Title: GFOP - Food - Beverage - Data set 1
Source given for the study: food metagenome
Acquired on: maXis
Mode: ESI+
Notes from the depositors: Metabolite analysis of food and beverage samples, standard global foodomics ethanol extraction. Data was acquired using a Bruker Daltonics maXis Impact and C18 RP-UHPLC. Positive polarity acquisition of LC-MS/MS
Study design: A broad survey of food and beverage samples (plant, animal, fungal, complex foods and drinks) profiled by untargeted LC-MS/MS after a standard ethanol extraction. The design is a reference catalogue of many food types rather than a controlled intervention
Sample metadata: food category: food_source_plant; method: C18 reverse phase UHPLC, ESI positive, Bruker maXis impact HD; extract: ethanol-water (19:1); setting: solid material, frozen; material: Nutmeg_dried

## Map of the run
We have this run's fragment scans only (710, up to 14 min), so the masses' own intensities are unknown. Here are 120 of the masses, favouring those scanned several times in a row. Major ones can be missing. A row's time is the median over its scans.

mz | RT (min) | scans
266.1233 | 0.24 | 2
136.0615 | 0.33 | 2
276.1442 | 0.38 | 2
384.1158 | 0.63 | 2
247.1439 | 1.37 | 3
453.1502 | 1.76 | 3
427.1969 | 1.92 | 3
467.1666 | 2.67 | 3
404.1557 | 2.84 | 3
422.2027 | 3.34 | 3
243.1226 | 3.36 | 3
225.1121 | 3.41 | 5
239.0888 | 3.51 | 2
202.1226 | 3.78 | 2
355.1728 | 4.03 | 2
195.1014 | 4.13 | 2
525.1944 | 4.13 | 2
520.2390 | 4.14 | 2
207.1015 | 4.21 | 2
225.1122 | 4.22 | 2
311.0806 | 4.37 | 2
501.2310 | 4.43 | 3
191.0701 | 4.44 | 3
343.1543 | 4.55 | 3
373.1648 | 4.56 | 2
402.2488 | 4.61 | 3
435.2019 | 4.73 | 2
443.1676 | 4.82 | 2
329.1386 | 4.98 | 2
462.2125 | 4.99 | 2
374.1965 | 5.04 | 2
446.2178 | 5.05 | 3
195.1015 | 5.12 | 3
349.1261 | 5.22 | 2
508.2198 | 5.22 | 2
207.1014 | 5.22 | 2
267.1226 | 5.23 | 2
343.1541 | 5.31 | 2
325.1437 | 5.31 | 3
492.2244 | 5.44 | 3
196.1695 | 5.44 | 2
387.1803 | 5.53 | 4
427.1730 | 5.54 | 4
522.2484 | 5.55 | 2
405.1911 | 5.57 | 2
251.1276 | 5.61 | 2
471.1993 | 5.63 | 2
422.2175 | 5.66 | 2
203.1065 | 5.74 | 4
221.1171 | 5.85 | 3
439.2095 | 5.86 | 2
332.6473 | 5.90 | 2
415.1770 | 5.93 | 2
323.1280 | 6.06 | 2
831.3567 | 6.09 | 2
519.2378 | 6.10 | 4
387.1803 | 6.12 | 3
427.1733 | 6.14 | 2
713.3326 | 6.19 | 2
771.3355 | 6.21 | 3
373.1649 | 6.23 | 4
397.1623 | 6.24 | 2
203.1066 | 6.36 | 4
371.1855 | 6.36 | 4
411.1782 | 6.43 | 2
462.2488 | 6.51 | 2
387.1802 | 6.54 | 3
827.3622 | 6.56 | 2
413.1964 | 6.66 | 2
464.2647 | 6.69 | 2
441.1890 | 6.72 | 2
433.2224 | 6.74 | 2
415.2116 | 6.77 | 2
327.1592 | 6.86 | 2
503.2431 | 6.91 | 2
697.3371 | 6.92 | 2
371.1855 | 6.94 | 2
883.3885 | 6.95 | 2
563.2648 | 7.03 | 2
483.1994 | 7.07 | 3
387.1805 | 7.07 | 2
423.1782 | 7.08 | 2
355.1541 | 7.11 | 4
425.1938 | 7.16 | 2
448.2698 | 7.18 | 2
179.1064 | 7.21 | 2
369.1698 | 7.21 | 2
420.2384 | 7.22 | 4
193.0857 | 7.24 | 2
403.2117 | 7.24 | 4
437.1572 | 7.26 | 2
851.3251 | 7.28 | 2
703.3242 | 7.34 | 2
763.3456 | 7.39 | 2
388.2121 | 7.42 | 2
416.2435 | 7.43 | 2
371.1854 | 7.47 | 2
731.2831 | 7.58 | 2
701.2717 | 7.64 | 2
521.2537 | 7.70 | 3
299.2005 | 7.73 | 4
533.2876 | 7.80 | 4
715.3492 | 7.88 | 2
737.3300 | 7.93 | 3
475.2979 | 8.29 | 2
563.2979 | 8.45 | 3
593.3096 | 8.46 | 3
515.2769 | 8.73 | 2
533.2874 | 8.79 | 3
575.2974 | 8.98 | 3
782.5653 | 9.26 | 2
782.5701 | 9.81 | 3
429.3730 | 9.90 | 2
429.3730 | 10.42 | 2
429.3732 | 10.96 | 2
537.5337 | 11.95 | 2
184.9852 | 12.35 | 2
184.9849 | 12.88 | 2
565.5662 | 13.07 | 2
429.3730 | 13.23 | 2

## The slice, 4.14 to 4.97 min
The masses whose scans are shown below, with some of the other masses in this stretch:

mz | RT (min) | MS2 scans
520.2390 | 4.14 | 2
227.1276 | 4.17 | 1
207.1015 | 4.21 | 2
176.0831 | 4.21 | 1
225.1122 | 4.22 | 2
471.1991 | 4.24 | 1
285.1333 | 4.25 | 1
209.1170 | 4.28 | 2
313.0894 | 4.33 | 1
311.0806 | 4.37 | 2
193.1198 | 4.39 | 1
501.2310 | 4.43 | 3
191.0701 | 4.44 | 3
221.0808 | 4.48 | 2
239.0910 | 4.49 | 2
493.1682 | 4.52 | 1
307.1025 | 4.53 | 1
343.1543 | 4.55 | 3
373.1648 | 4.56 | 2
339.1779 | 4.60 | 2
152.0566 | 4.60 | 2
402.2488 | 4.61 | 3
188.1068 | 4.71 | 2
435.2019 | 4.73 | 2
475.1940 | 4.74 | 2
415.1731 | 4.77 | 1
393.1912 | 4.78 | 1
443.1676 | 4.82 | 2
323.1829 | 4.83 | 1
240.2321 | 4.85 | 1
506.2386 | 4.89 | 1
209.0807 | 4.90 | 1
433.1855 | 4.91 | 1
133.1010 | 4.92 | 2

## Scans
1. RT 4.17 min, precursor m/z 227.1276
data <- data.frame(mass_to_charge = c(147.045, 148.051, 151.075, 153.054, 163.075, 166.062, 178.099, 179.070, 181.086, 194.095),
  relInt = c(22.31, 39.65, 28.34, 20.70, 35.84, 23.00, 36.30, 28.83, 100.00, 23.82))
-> C12H19O4+; most likely C12H18O4 as [M+H]+. No structure assigned.
Assigned peaks: 181.086: C10H13O3+ (C2H6O lost) | 179.070: C10H11O3+ | 178.099: C11H14O2+• | 166.062: C9H10O3+• | 163.075: C10H11O2+ | 153.054: C8H9O3+ (C4H10O lost) | 151.075: C9H11O2+ (C3H8O2 lost) | 148.051: C9H8O2+• | 147.045: C9H7O2+
Candidates for C12H18O4 [M+H]+, with the chance of each: 3-(3,4,5-trimethoxyphenyl)propan-1-ol, COc1cc(CCCO)cc(OC)c1OC (36%) | other (64%)

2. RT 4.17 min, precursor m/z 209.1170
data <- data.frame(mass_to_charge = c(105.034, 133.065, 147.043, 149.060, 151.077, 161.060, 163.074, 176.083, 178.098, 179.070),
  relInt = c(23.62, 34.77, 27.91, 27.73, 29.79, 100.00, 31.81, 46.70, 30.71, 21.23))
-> C12H17O3+; most likely C12H16O3 as [M+H]+. No structure assigned.
Assigned peaks: 179.070: C10H11O3+ (C2H6 lost) | 178.098: C11H14O2+• | 176.083: C11H12O2+• | 163.074: C10H11O2+ (C2H6O lost) | 161.060: C10H9O2+ | 149.060: C9H9O2+ (C3H8O lost) | 133.065: C9H9O+ (C3H8O2 lost) | 105.034: C7H5O+
Candidates for C12H16O3 [M+H]+, with the chance of each: Isoelemicin, CC=Cc1cc(OC)c(OC)c(OC)c1 (10%) | alpha-Asarone, CC=Cc1cc(OC)c(OC)cc1OC (8%) | other (82%)

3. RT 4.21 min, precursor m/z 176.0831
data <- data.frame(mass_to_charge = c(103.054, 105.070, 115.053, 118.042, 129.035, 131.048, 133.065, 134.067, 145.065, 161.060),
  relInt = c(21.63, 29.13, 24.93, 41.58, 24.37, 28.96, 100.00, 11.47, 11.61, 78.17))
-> Fragments with one fitting formula: 105.070 C8H9+, 103.054 C8H7+. No formula scored well. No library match.

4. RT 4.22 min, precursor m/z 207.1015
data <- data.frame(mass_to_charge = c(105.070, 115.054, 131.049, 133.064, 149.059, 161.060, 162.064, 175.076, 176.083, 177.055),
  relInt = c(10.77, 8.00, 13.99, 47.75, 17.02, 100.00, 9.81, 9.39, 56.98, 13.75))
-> Level 3: related to the [M+H-H2O]+ ion of 3,4,5-Trimethoxycinnamic acid, COc1cc(C=CC(=O)O)cc(OC)c1OC, with +H2 -O (-13.9793 Da). 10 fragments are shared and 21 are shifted. Ion formula C12H15O3+. The formula is firmer than the structure.
Assigned peaks: 177.055: C10H9O3+ (C2H6 lost) | 176.083: C11H12O2+• | 175.076: C11H11O2+ (CH4O lost) | 161.060: C10H9O2+ (C2H6O lost) | 149.059: C9H9O2+ (C3H6O lost) | 133.064: C9H9O+ (C3H6O2 lost) | 131.049: C9H7O+ (C3H8O2 lost) | 115.054: C9H7+ (C3H8O3 lost) | 105.070: C8H9+

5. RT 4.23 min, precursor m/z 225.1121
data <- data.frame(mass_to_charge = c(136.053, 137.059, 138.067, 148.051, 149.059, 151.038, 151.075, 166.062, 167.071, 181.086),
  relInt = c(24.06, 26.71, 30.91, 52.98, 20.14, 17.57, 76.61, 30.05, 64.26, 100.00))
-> C12H17O4+; most likely C12H16O4 as [M+H]+. No structure assigned.
Assigned peaks: 181.086: C10H13O3+ (C2H4O lost) | 167.071: C9H11O3+ (C3H6O lost) | 166.062: C9H10O3+• | 151.075: C9H11O2+ (C3H6O2 lost) | 151.038: C8H7O3+ (C4H10O lost) | 149.059: C9H9O2+ (C3H8O2 lost) | 148.051: C9H8O2+• | 138.067: C8H10O2+•
Candidates for C12H16O4 [M+H]+, with the chance of each: 3-(3,4,5-trimethoxyphenyl)propanal, COc1cc(CCC=O)cc(OC)c1OC (23%) | other (77%)

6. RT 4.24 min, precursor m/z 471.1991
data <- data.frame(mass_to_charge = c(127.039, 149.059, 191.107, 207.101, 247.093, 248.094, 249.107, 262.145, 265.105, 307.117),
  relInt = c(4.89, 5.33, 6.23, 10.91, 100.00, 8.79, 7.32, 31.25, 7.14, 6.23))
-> Elutes with scan 5, and together they fit one molecule, C12H16O4, as [M+H]+ there and [2M+Na]+ here. So this ion is probably C24H32NaO8+.
Assigned peaks: 307.117: C16H19O6+ | 265.105: C12H18NaO5+ | 247.093: C12H16NaO4+ | 207.101: C12H15O3+ | 191.107: C12H15O2+ | 149.059: C9H9O2+ | 127.039: C6H7O3+

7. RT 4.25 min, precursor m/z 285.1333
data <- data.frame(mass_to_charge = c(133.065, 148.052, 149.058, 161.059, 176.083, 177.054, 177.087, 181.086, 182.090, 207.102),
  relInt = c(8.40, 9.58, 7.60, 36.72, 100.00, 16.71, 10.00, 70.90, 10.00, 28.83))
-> C14H21O6+; most likely C14H20O6 as [M+H]+. No structure assigned.
Assigned peaks: 207.102: C12H15O3+ (C2H6O3 lost) | 181.086: C10H13O3+ | 176.083: C11H12O2+• | 133.065: C9H9O+
Candidates for C14H20O6 [M+H]+, with the chance of each: COc1cc(CC(O)COC(C)=O)cc(OC)c1OC (in silico) (15%) | other (85%)

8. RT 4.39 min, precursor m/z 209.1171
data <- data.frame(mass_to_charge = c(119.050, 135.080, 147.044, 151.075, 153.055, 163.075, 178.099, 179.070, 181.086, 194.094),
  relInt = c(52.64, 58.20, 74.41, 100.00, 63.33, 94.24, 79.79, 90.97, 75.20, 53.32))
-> C12H17O3+; most likely C12H16O3 as [M+H]+. No structure assigned.
Assigned peaks: 194.094: C11H14O3+• | 181.086: C10H13O3+ (C2H4 lost) | 179.070: C10H11O3+ (C2H6 lost) | 178.099: C11H14O2+• | 163.075: C10H11O2+ (C2H6O lost) | 153.055: C8H9O3+ (C4H8 lost) | 151.075: C9H11O2+ (C3H6O lost) | 147.044: C9H7O2+ | 135.080: C9H11O+ (C3H6O2 lost) | 119.050: C8H7O+ (C4H10O2 lost)
Candidates for C12H16O3 [M+H]+, with the chance of each: Isoelemicin, CC=Cc1cc(OC)c(OC)c(OC)c1 (25%) | alpha-Asarone, CC=Cc1cc(OC)c(OC)cc1OC (17%) | other (58%)

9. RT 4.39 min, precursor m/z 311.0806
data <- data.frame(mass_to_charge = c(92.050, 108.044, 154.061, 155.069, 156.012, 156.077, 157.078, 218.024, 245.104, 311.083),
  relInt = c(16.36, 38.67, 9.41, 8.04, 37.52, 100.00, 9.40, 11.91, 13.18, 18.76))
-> Likely Sulfadimethoxine, COc1cc(NS(=O)(=O)c2ccc(N)cc2)nc(OC)n1 (C12H14N4O4S, [M+H]+). Class: Benzene and substituted derivatives.
Assigned peaks: 311.083: C12H15N4O4S+ (precursor) | 245.104: C12H13N4O2+ (H2O2S lost) | 156.077: C6H10N3O2+ (piece *Nc1cc(OC)nc(OC)n1) | 156.012: C6H6NO2S+ (piece *S(=O)(=O)c1ccc(N)cc1) | 154.061: C6H8N3O2+ (piece *Nc1cc(OC)nc(OC)n1) | 108.044: C6H6NO+ | 92.050: C6H6N+ (piece *c1ccc(N)cc1)
Candidates for C12H14N4O4S [M+H]+, with the chance of each: Sulfadimethoxine, COc1cc(NS(=O)(=O)c2ccc(N)cc2)nc(OC)n1 (78%) | sulphamoprine, COc1cc(OC)nc(NS(=O)(=O)c2ccc(N)cc2)n1 (9%) | Sulfadoxine, COc1ncnc(NS(=O)(=O)c2ccc(N)cc2)c1OC (5%) | other (8%)

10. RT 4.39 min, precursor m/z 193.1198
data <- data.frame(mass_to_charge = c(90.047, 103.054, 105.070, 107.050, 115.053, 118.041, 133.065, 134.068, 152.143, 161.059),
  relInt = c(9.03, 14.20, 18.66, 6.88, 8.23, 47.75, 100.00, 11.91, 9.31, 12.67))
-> No formula scored well. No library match.

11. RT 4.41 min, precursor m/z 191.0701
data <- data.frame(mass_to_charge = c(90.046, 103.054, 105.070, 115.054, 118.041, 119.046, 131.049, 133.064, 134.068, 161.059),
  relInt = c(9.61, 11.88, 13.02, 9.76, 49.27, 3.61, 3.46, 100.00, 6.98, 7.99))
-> Composition C11H11O3+; not identified further.
Assigned peaks: 161.059: C10H9O2+ (CH2O lost) | 133.064: C9H9O+ (C2H2O2 lost) | 118.041: C8H6O+• | 115.054: C9H7+ (C2H4O3 lost) | 105.070: C8H9+ (C3H2O3 lost) | 103.054: C8H7+ (C3H4O3 lost)

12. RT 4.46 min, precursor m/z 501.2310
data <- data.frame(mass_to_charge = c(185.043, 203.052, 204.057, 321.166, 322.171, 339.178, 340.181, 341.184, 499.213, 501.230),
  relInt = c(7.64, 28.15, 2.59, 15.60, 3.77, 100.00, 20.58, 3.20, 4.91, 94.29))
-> C22H38NaO11+; most likely C22H38O11 as [M+Na]+. No structure assigned.
Assigned peaks: 501.230: C22H38NaO11+ (precursor) | 339.178: C16H28NaO6+ | 321.166: C16H26NaO5+ | 203.052: C6H12NaO6+

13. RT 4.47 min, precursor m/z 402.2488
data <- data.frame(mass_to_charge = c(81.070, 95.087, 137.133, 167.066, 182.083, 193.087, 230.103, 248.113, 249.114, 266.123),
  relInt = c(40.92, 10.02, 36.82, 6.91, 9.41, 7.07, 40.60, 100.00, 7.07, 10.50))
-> Tentative composition C20H36NO7+.
Assigned peaks: 266.123: C10H20NO7+ | 248.113: C10H18NO6+ | 137.133: C10H17+ | 81.070: C6H9+

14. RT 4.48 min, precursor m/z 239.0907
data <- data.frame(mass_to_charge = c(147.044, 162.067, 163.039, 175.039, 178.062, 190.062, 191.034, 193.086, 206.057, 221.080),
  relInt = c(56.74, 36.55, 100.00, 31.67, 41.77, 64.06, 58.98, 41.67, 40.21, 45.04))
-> Level 2: 3,4,5-Trimethoxycinnamic acid | C12H14O5 | [M+H]+ | COc1cc(C=CC(=O)O)cc(OC)c1OC.
Assigned peaks: 221.080: C12H13O4+ (H2O lost) | 206.057: C11H10O4+• | 193.086: C11H13O3+ (CH2O2 lost) | 191.034: C10H7O4+ | 190.062: C11H10O3+• | 178.062: C10H10O3+• | 175.039: C10H7O3+ | 163.039: C9H7O3+ caffeoyl acylium | 162.067: C10H10O2+• | 147.044: C9H7O2+ coumaroyl acylium

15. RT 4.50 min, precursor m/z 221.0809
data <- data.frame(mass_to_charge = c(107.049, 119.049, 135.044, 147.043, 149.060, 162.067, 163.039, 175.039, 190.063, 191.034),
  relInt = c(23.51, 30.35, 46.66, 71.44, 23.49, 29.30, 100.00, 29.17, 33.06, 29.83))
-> Elutes with scan 14, and the two masses fit one molecule, C12H14O5, as [M+H]+ there and [M+H-H2O]+ here. That would make the ion C12H13O4+.
Assigned peaks: 191.034: C10H7O4+ (C2H6 lost) | 190.063: C11H10O3+• | 175.039: C10H7O3+ (C2H6O lost) | 163.039: C9H7O3+ (C3H6O lost) | 162.067: C10H10O2+• | 149.060: C9H9O2+ (C3H4O2 lost) | 147.043: C9H7O2+ (C3H6O2 lost) | 135.044: C8H7O2+ (C4H6O2 lost) | 119.049: C8H7O+ | 107.049: C7H7O+

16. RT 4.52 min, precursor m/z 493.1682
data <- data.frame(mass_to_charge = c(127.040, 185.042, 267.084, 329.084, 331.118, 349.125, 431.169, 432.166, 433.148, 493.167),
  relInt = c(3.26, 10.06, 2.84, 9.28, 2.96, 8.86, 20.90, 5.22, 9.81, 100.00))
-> C22H30NaO11+; most likely C22H30O11 as [M+Na]+. No structure assigned.
Assigned peaks: 493.167: C22H30NaO11+ (precursor) | 433.148: C20H26NaO9+ (C2H4O2 lost) | 431.169: C21H28NaO8+ (CH2O3 lost) | 349.125: C16H22NaO7+ | 331.118: C18H19O6+ | 329.084: C12H18NaO9+ | 267.084: C11H16NaO6+ | 185.042: C6H10NaO5+ | 127.040: C6H7O3+
Candidates for C22H30O11 [M+Na]+, with the chance of each: C=CCc1ccc(OC2OC(COC(=O)CC(C)(O)CC(=O)O)C(O)C(O)C2O)c(OC)c1 (in silico) (18%) | other (82%)

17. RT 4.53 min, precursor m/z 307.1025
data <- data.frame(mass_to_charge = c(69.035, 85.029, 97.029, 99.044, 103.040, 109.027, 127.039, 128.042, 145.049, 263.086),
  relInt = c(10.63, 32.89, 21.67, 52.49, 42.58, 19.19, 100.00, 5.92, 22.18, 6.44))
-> Composition C12H19O9+; not identified further.
Assigned peaks: 145.049: C6H9O4+ | 127.039: C6H7O3+ | 109.027: C6H5O2+ | 99.044: C5H7O2+ | 97.029: C5H5O2+ | 85.029: C4H5O2+

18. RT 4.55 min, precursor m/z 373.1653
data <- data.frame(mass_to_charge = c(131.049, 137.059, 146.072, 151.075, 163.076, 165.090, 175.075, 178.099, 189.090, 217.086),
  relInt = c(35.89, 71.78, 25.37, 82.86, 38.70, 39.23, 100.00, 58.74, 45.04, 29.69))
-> C21H25O6+; most likely C21H24O6 as [M+H]+. No structure assigned.
Assigned peaks: 217.086: C13H13O3+ | 189.090: C12H13O2+ | 178.099: C11H14O2+• | 175.075: C11H11O2+ | 165.090: C10H13O2+ | 163.076: C10H11O2+ | 151.075: C9H11O2+ | 146.072: C10H10O+• | 137.059: C8H9O2+ | 131.049: C9H7O+

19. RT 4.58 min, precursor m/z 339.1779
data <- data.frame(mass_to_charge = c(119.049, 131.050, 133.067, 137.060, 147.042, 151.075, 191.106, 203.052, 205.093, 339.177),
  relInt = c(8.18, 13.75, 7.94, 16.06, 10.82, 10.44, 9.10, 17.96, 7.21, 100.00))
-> Tentative composition C16H28NaO6+. This scan alone may not settle the call.
Assigned peaks: 339.177: C16H28NaO6+ (precursor) | 203.052: C6H12NaO6+ | 151.075: C9H11O2+ | 147.042: C7H8NaO2+ | 137.060: C8H9O2+ | 131.050: C9H7O+ | 119.049: C8H7O+

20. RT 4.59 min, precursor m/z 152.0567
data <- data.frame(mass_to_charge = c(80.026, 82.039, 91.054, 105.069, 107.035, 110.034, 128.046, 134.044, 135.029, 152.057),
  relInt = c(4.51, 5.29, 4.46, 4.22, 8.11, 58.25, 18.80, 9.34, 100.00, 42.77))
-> C5H5N5O, seen as [M+H]+. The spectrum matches guanine, Nc1nc(=O)c2[nH]cnc2[nH]1 (MSI level 2).
Assigned peaks: 152.057: C5H6N5O+ (precursor) | 135.029: C5H3N4O+ (NH3 lost) | 110.034: C4H4N3O+ (CH2N2 lost)

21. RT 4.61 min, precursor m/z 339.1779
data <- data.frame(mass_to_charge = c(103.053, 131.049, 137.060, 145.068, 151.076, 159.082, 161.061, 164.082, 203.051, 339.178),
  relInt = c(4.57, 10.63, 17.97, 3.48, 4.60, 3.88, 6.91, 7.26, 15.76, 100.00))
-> Tentative composition C16H28NaO6+. This scan alone may not settle the call.

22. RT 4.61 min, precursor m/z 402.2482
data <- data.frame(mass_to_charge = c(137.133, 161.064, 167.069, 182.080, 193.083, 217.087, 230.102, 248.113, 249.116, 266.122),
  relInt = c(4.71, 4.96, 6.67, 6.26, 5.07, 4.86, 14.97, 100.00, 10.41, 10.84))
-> Tentative composition C20H36NO7+.
Assigned peaks: 248.113: C10H18NO6+ | 230.102: C10H16NO5+ | 217.087: C13H13O3+ | 182.080: C9H12NO3+ | 167.069: C9H11O3+ | 137.133: C10H17+

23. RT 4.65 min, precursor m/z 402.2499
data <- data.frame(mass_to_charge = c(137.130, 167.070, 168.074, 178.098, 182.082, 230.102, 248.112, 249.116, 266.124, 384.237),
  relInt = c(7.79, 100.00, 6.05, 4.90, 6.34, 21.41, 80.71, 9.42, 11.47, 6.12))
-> Candidate ion formulas, none certain: C20H36NO7+ 0.76. Top candidate: [M+H]+ of C20H35NO7. Assuming C20H36NO7+: fragment formulas: 384.237 C20H34NO6+, 266.124 C10H20NO7+, 248.112 C10H18NO6+, 230.102 C10H16NO5+, 182.082 C9H12NO3+, 167.070 C9H11O3+. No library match.

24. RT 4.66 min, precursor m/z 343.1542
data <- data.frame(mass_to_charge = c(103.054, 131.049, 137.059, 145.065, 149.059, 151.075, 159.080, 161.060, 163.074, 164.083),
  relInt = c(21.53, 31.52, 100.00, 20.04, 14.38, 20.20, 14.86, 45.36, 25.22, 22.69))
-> Composition C20H23O5+; not identified further.
Assigned peaks: 164.083: C10H12O2+• | 163.074: C10H11O2+ | 161.060: C10H9O2+ | 159.080: C11H11O+ | 151.075: C9H11O2+ | 149.059: C9H9O2+ | 145.065: C10H9O+ | 137.059: C8H9O2+ | 131.049: C9H7O+ | 103.054: C8H7+

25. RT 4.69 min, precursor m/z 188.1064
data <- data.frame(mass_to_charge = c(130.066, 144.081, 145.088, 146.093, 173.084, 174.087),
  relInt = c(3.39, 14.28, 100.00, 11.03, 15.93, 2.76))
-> C12H14NO+; most likely C12H13NO as [M+H]+. No structure assigned.
Assigned peaks: 173.084: C11H11NO+• | 145.088: C10H11N+• | 144.081: C10H10N+ (C2H4O lost)

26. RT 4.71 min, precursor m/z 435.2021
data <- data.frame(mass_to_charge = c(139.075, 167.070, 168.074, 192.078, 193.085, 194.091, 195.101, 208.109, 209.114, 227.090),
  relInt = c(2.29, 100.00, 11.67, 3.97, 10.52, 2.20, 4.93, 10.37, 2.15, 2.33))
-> Composition C23H31O8+; not identified further.
Assigned peaks: 208.109: C12H16O3+• | 195.101: C11H15O3+ | 193.085: C11H13O3+ | 167.070: C9H11O3+
Candidates for C23H30O8 [M+H]+, with the chance of each: COc1cc(C(OC(C)=O)C(C)Oc2c(OC)cc(C)cc2OC)cc(OC)c1OC (in silico) (14%) | Myristicanol A, COc1cc(C(O)C(C)Oc2c(OC)cc(C=CCO)cc2OC)cc(OC)c1OC (4%) | other (82%)

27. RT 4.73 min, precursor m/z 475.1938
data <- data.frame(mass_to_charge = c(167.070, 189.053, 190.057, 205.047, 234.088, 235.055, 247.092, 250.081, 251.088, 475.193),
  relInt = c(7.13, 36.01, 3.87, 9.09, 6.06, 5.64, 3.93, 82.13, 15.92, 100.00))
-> C23H32NaO9+; most likely C23H32O9 as [M+Na]+. No structure assigned.
Assigned peaks: 475.193: C23H32NaO9+ (precursor) | 251.088: C11H16NaO5+ | 250.081: C11H15NaO5+• | 205.047: C9H10NaO4+ | 189.053: C9H10NaO3+ | 167.070: C9H11O3+
Candidates for C23H32O9 [M+Na]+, with the chance of each: COc1cc(C(O)C(C)Oc2c(OC)cc(CC(O)CO)cc2OC)cc(OC)c1OC (in silico) (11%) | COc1cc(C(O)C(C)Oc2c(OC)cc(C(O)C(C)O)cc2OC)cc(OC)c1OC (in silico) (3%) | other (86%)

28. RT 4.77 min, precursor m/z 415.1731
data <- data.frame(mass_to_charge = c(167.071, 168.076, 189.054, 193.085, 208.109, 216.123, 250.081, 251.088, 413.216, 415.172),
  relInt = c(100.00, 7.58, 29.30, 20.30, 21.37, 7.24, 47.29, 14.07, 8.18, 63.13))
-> Tentative composition C21H28NaO7+.
Assigned peaks: 415.172: C21H28NaO7+ (precursor) | 250.081: C11H15NaO5+• | 208.109: C12H16O3+• | 193.085: C11H13O3+ | 189.054: C11H9O3+ | 167.071: C9H11O3+

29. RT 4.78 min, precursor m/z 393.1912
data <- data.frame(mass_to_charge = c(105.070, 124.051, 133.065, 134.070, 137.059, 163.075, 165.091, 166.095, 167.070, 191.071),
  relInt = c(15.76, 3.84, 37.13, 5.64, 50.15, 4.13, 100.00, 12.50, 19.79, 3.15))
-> Tentative composition C21H29O7+.
Assigned peaks: 167.070: C9H11O3+ | 165.091: C10H13O2+ | 163.075: C10H11O2+ | 137.059: C8H9O2+ | 133.065: C9H9O+ | 105.070: C8H9+

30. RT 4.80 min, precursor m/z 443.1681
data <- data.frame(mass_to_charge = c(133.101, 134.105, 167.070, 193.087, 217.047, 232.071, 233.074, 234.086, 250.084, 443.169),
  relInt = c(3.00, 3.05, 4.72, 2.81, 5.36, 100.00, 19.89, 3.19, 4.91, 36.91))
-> C22H28NaO8+; most likely C22H28O8 as [M+Na]+. No structure assigned.
Assigned peaks: 443.169: C22H28NaO8+ (precursor) | 232.071: C11H13NaO4+• | 217.047: C10H10NaO4+ | 167.070: C9H11O3+
Candidates for C22H28O8 [M+Na]+, with the chance of each: COc1cc(CC(CO)Oc2c(OC)cc(C=CCO)cc2OC)cc(OC)c1O (18%) | other (82%)

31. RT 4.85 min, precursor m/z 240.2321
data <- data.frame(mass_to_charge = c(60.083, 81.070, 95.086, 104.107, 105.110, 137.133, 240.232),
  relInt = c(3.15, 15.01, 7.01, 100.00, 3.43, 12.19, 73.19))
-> Composition C15H30NO+; not identified further.
Assigned peaks: 240.232: C15H30NO+ (precursor) | 137.133: C10H17+ | 104.107: C5H14NO+ | 95.086: C7H11+ | 81.070: C6H9+

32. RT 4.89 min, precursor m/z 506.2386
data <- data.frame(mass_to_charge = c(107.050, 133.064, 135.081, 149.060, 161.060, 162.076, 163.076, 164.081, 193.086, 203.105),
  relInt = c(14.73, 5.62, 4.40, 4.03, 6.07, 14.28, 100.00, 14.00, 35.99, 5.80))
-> Tentative composition C26H36NO9+.
Assigned peaks: 193.086: C11H13O3+ | 163.076: C10H11O2+ | 162.076: C6H12NO4+ | 161.060: C10H9O2+ | 149.060: C9H9O2+ | 135.081: C9H11O+ | 133.064: C9H9O+ | 107.050: C7H7O+

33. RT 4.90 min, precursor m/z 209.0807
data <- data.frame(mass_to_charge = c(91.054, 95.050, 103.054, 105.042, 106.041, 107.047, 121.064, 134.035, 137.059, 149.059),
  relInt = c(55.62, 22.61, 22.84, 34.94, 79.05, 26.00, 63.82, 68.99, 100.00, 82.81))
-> Composition C11H13O4+; not identified further.
Assigned peaks: 149.059: C9H9O2+ (C2H4O2 lost) | 137.059: C8H9O2+ (C3H4O2 lost) | 134.035: C8H6O2+• | 121.064: C8H9O+ (C3H4O3 lost) | 106.041: C7H6O+• | 103.054: C8H7+ | 95.050: C6H7O+ | 91.054: C7H7+

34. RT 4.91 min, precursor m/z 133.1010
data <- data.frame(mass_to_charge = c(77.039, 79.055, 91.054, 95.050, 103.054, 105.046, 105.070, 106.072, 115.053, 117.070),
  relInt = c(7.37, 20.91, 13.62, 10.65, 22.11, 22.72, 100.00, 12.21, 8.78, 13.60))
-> Composition C10H13+; not identified further. This scan alone may not settle the call.
Assigned peaks: 117.070: C9H9+ (CH4 lost) | 105.070: C8H9+ (C2H4 lost) | 103.054: C8H7+ (C2H6 lost) | 91.054: C7H7+ (C3H6 lost) | 79.055: C6H7+ (C4H6 lost) | 77.039: C6H5+ (C4H8 lost)

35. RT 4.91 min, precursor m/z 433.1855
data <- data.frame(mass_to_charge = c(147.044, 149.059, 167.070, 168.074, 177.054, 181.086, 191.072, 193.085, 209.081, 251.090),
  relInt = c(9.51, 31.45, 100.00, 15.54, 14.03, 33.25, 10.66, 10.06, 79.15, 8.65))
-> Tentative composition C23H29O8+.
Assigned peaks: 251.090: C13H15O5+ | 209.081: C11H13O4+ | 193.085: C11H13O3+ | 181.086: C10H13O3+ | 177.054: C10H9O3+ | 167.070: C9H11O3+ | 149.059: C9H9O2+ | 147.044: C9H7O2+

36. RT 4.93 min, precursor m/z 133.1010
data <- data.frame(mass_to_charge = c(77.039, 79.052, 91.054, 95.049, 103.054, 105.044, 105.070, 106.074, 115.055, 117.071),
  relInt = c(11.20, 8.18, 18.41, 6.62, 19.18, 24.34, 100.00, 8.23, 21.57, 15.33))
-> Composition C10H13+; not identified further.
Assigned peaks: 105.070: C8H9+ (C2H4 lost) | 103.054: C8H7+ (C2H6 lost) | 91.054: C7H7+ (C3H6 lost) | 77.039: C6H5+ (C4H8 lost)

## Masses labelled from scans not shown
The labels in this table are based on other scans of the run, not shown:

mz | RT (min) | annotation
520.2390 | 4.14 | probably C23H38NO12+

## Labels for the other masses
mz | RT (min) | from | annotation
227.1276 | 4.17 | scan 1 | probably C12H18O4 [M+H]+
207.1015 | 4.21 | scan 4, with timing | probably [M+H-H2O]+ of the molecule that gives 225.1122 (C12H16O4)
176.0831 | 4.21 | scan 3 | unassigned
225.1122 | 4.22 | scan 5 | probably C12H16O4 [M+H]+
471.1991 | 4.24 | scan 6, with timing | probably [2M+Na]+ of the molecule that gives 225.1122 (C12H16O4)
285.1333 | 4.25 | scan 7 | probably C14H20O6 [M+H]+
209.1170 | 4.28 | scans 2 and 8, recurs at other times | probably C12H16O3 [M+H]+ (perhaps background, or a peak's tail)
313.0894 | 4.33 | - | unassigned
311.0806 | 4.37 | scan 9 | likely Sulfadimethoxine, C12H14N4O4S [M+H]+, often an added standard
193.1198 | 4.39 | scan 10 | unassigned
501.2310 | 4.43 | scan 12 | probably C22H38O11 [M+Na]+
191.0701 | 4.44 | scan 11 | C11H11O3+
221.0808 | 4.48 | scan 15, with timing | probably [M+H-H2O]+ of the molecule that gives 239.0910 (putatively 3,4,5-Trimethoxycinnamic acid)
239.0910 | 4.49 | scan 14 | putatively 3,4,5-Trimethoxycinnamic acid, C12H14O5 [M+H]+
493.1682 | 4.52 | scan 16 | probably C22H30O11 [M+Na]+
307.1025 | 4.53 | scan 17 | C12H19O9+
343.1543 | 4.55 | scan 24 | C20H23O5+
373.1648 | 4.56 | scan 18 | probably C21H24O6 [M+H]+
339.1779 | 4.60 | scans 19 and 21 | tentatively C16H28NaO6+
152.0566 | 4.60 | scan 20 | putatively guanine, C5H5N5O [M+H]+
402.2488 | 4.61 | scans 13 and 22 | tentatively C20H36NO7+
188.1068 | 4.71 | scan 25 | probably C12H13NO [M+H]+
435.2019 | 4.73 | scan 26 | C23H31O8+
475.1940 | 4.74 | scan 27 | probably C23H32O9 [M+Na]+
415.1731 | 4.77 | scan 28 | tentatively C21H28NaO7+
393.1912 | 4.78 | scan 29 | tentatively C21H29O7+
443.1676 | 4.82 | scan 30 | probably C22H28O8 [M+Na]+
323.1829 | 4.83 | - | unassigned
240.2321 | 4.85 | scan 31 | C15H30NO+
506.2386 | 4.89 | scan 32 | tentatively C26H36NO9+
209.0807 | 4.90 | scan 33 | C11H13O4+
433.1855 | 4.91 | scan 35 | tentatively C23H29O8+
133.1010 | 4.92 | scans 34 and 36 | probably C10H13+

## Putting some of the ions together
- At 4.22 min, 3 masses probably come from one molecule, C12H16O4: 225.1122 [M+H]+, 207.1015 [M+H-H2O]+ and 471.1991 [2M+Na]+.
- At 4.49 min, 2 masses probably come from one molecule, putatively 3,4,5-Trimethoxycinnamic acid (C12H14O5): 239.0910 [M+H]+ and 221.0808 [M+H-H2O]+.